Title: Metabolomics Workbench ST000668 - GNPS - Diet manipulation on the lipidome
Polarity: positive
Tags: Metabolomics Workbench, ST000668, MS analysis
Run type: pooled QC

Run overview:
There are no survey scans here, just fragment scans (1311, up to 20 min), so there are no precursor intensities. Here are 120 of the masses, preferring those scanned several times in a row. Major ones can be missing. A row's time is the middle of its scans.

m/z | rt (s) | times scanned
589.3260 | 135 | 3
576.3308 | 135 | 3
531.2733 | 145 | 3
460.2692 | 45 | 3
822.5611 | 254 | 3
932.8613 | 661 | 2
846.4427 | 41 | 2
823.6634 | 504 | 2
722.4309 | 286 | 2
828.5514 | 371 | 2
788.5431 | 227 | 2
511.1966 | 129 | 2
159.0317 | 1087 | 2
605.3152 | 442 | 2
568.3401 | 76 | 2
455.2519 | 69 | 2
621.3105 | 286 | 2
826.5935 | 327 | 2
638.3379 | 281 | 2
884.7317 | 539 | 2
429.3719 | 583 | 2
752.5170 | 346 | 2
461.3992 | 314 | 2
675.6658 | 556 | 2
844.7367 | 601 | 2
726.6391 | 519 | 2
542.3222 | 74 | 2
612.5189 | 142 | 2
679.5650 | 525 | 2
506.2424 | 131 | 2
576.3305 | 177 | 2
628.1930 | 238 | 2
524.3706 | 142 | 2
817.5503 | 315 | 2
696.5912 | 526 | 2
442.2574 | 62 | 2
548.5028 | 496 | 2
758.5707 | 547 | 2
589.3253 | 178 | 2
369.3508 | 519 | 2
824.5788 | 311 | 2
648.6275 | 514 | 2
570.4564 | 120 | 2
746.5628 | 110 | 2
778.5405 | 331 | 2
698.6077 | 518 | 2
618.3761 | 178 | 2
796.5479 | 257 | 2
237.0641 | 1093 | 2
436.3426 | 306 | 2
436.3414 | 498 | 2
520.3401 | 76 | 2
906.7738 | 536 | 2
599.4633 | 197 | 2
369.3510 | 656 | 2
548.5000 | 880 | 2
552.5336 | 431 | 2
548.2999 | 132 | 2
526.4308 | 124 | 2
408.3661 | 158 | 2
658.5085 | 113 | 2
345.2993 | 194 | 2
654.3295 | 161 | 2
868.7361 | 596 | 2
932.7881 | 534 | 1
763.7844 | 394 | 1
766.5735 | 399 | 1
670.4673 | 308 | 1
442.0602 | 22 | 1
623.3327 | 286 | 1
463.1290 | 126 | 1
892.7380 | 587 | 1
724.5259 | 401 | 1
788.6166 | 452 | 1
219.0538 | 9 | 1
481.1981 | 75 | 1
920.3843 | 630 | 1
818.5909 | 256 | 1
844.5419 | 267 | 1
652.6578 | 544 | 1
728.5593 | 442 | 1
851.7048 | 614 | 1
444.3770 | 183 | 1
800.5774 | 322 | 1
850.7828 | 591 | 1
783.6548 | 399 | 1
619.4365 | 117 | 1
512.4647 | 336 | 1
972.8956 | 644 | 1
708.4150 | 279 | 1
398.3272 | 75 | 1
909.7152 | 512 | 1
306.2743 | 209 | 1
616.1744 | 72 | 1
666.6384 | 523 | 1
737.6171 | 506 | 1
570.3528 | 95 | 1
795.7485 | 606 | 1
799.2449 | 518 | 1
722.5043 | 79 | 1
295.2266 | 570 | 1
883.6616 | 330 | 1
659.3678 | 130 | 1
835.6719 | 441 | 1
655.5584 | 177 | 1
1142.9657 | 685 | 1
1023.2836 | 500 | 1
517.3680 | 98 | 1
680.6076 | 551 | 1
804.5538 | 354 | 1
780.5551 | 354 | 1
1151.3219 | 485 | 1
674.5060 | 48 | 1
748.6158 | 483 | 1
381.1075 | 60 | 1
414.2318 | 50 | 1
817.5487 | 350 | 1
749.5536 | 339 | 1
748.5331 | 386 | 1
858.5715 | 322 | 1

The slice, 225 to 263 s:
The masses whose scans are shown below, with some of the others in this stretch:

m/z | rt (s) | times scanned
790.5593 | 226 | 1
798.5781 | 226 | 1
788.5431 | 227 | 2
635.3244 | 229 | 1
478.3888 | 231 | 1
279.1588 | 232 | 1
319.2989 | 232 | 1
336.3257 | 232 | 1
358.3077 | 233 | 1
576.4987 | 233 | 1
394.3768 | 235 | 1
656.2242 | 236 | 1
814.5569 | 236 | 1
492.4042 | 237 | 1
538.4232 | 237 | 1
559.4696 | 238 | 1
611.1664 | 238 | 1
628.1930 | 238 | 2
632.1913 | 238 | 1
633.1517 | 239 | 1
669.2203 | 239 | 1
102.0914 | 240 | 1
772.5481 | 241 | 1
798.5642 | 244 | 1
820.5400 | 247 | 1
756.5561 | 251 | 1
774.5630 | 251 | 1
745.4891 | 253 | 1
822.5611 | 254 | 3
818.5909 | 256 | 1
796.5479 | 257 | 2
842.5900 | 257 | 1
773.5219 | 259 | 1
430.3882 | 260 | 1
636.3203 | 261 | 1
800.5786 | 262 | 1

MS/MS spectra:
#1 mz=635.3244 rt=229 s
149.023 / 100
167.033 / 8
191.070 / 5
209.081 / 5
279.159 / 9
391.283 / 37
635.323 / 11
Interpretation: Ranked ion formulas (unconfirmed): C28H52NaO14+ 0.08. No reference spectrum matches.

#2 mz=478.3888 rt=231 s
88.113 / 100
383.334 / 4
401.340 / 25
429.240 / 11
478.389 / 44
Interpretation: Best ion formula, uncertain: C29H52NO4+. Likely class: Steroids and steroid derivatives.
Annotated peaks:
  88.113: C5H14N+
  401.340: C27H45O2+ (C2H7NO2 lost)
  478.389: C29H52NO4+ (precursor)

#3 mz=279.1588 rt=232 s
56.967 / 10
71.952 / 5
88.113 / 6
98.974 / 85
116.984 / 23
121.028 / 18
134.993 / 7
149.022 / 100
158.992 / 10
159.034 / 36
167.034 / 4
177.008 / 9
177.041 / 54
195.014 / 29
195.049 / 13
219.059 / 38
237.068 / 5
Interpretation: Ion formula C16H23O4+; adduct and structure open. Some main peaks are unassigned, so the spectrum may be mixed.

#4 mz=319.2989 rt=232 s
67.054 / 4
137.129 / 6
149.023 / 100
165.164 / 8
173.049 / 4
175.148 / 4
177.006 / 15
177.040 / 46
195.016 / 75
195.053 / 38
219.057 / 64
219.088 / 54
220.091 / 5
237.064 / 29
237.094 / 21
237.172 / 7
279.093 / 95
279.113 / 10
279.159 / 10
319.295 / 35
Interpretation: Best ion formula, uncertain: C22H39O+. Another ion of the same compound would help confirm this. Some main peaks are unassigned, so the spectrum may be mixed.

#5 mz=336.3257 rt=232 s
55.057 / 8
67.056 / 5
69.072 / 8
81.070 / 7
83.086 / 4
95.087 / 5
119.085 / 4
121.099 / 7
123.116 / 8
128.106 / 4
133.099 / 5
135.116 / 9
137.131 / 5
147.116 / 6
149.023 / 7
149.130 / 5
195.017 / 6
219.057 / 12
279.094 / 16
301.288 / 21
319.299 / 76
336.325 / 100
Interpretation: Best ion formula, uncertain: C22H42NO+.
Annotated peaks:
  81.070: C6H9+
  83.086: C6H11+
  119.085: C9H11+
  123.116: C9H15+
  128.106: C7H14NO+
  135.116: C10H15+
  137.131: C10H17+ (C12H25NO lost)
  147.116: C11H15+
  301.288: C22H37+ (H2O + NH3 lost)
  319.299: C22H39O+ (NH3 lost)
  336.325: C22H42NO+ (precursor)

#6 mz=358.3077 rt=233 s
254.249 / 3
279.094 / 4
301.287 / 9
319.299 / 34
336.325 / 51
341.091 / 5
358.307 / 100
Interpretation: Best ion formula, uncertain: C22H41NNaO+. Another ion of the same compound would help confirm this.

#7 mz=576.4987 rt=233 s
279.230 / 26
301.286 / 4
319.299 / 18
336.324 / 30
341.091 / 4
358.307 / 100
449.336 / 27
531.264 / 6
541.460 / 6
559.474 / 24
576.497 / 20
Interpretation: Best ion formula, uncertain: C36H66NO4+.
Annotated peaks:
  279.230: C18H31O2+
  301.286: C22H37+
  319.299: C22H39O+
  336.324: C22H42NO+
  541.460: C36H61O3+ (H2O + NH3 lost)
  559.474: C36H63O4+ (NH3 lost)
  576.497: C36H66NO4+ (precursor)

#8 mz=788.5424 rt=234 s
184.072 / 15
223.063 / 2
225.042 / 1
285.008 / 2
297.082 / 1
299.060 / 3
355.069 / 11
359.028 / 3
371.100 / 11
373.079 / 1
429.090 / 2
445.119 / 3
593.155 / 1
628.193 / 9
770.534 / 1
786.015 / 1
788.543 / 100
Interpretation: Ion formula C42H79NO10P+; adduct and structure open. This scan alone may not settle the call.

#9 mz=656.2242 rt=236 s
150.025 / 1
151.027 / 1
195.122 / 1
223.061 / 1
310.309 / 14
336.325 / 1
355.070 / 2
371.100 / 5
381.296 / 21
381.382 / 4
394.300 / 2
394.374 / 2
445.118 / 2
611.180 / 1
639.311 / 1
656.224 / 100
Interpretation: Reads as siloxane background ion. This scan alone may not settle the call.

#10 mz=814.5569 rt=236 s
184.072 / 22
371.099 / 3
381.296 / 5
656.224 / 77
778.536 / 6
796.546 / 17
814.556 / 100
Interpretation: Best ion formula, uncertain: C44H81NO10P+.

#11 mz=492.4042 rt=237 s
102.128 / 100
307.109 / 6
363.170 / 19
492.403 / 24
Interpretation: Best ion formula, uncertain: C30H54NO4+.
Annotated peaks:
  102.128: C6H16N+
  492.403: C30H54NO4+ (precursor)

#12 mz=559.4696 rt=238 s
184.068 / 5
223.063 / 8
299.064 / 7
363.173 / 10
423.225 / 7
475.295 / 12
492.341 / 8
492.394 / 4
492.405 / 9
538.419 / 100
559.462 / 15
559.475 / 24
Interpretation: Best ion formula, uncertain: C36H63O4+. This scan alone may not settle the call. Some main peaks are unassigned, so the spectrum may be mixed.

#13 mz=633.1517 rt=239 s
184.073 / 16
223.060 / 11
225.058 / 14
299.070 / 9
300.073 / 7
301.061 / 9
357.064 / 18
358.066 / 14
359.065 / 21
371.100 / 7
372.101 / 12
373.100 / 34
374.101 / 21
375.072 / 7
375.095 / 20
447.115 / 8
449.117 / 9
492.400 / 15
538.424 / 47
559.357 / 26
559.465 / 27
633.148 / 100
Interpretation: Reads as siloxane background ion. This scan alone may not settle the call.

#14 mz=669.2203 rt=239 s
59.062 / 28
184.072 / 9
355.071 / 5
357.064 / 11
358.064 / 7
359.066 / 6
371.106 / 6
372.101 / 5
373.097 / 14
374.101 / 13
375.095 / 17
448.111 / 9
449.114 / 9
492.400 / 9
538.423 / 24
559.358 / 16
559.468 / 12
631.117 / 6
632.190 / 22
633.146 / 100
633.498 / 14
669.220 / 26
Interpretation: Reads as siloxane background ion. This scan alone may not settle the call.

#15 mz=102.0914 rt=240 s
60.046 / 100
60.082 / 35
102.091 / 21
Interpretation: Best ion formula, uncertain: C5H12NO+. Some main peaks are unassigned, so the spectrum may be mixed.

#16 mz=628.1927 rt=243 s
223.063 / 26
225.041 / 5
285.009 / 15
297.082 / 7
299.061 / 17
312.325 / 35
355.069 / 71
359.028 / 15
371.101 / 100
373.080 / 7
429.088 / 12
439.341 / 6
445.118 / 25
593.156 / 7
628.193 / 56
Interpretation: Reads as siloxane background ion.

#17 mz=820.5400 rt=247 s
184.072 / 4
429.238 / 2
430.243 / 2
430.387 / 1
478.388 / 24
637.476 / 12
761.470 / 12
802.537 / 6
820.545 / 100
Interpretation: Likely the lipid PC 36:4;O (C44H80NO9P, [M+Na]+).
Annotated peaks:
  430.387: C25H52NO4+
  761.470: C41H71NaO9P+ (C3H9N lost)
  802.537: C44H78NNaO8P+ (H2O lost)
  820.545: C44H80NNaO9P+ (precursor)

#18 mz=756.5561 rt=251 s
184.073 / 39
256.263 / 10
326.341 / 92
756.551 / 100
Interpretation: Ranked ion formulas (unconfirmed): C42H79NO8P+ 0.23. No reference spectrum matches.

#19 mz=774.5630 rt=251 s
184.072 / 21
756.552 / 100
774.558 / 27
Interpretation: Best ion formula, uncertain: C42H81NO9P+. Likely class: Glycerophospholipids.
Annotated peaks:
  184.072: C5H15NO4P+
  756.552: C42H79NO8P+ (H2O lost)
  774.558: C42H81NO9P+ (precursor)

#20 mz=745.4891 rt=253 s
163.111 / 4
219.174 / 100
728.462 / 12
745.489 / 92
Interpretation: [M+NH4]+ of C44H61N3O6; best candidate, uncertain: CC(C)(C)c1cc(Cn2c(=O)n(Cc3cc(C(C)(C)C)c(O)c(C(C)(C)C)c3)c(=O)n(Cc3cc(C(C)(C)C)c(O)c(C(C)(C)C)c3)c2=O)ccc1O. Likely class: Benzene and substituted derivatives.
Ranked candidates for C44H61N3O6 [M+NH4]+:
  CC(C)(C)c1cc(Cn2c(=O)n(Cc3cc(C(C)(C)C)c(O)c(C(C)(C)C)c3)c(=O)n(Cc3cc(C(C)(C)C)c(O)c(C(C)(C)C)c3)c2=O)ccc1O, p=0.67
  none of these, p=0.33
Annotated peaks:
  163.111: C11H15O+
  219.174: C15H23O+
  728.462: C44H62N3O6+ (NH3 lost)
  745.489: C44H65N4O6+ (precursor)

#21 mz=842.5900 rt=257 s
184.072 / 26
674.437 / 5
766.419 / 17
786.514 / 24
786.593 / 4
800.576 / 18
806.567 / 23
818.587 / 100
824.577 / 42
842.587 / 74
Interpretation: Mass differences fit H2O to 824.577, 2 H2O to 806.567, C2H2O to 800.576. No formula scored well. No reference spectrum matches.

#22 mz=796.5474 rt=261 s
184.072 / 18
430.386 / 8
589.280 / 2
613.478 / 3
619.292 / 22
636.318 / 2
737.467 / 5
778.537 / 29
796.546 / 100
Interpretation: Likely formula C44H78NO9P ([M+H]+, ion C44H79NO9P+).
Annotated peaks:
  184.072: C5H15NO4P+
  430.386: C25H52NO4+
  778.537: C44H77NO8P+ (H2O lost)
  796.546: C44H79NO9P+ (precursor)

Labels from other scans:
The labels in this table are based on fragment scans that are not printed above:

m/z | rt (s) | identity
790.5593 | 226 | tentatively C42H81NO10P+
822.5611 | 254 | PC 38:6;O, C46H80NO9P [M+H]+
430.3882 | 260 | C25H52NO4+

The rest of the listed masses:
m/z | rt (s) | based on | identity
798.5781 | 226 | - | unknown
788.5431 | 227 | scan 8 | probably C42H79NO10P+
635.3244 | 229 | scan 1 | unknown
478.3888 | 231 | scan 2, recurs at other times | tentatively C29H52NO4+ (perhaps background, or a peak's tail)
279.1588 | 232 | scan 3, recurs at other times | probably C16H23O4+ (the spectrum may be mixed) (perhaps background, or a peak's tail)
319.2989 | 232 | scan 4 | tentatively C22H39O+ (the spectrum may be mixed)
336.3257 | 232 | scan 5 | tentatively C22H42NO+
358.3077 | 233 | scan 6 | tentatively C22H41NNaO+
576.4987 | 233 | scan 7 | tentatively C36H66NO4+
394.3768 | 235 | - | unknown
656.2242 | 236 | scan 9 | probably a siloxane background ion
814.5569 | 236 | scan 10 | tentatively C44H81NO10P+
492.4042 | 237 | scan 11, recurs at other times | tentatively C30H54NO4+ (perhaps background, or a peak's tail)
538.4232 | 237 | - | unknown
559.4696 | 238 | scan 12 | tentatively C36H63O4+ (the spectrum may be mixed)
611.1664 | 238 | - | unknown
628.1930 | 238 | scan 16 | probably a siloxane background ion
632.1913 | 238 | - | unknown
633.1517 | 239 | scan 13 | probably a siloxane background ion
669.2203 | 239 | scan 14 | probably a siloxane background ion
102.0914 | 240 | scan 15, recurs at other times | tentatively C5H12NO+ (the spectrum may be mixed) (perhaps background, or a peak's tail)
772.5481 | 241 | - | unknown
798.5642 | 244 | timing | probably [M+H]+ of the molecule that gives 820.5400 (likely PC 36:4;O)
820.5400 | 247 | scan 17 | likely PC 36:4;O, C44H80NO9P [M+Na]+
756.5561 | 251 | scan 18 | unknown
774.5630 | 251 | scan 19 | tentatively C42H81NO9P+
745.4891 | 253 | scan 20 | tentatively CC(C)(C)c1cc(Cn2c(=O)n(Cc3cc(C(C)(C)C)c(O)c(C(C)(C)C)c3)c(=O)n(Cc3cc(C(C)(C)C)c(O)c(C(C)(C)C)c3)c2=O)ccc1O, C44H61N3O6 [M+NH4]+, usually a lab contaminant
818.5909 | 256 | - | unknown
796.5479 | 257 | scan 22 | probably C44H78NO9P [M+H]+
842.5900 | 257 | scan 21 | unknown
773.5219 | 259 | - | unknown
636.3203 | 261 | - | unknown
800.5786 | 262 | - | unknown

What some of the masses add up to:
- At 247 s, 2 masses probably come from one molecule, likely PC 36:4;O (C44H80NO9P): 820.5400 [M+Na]+ and 798.5642 [M+H]+.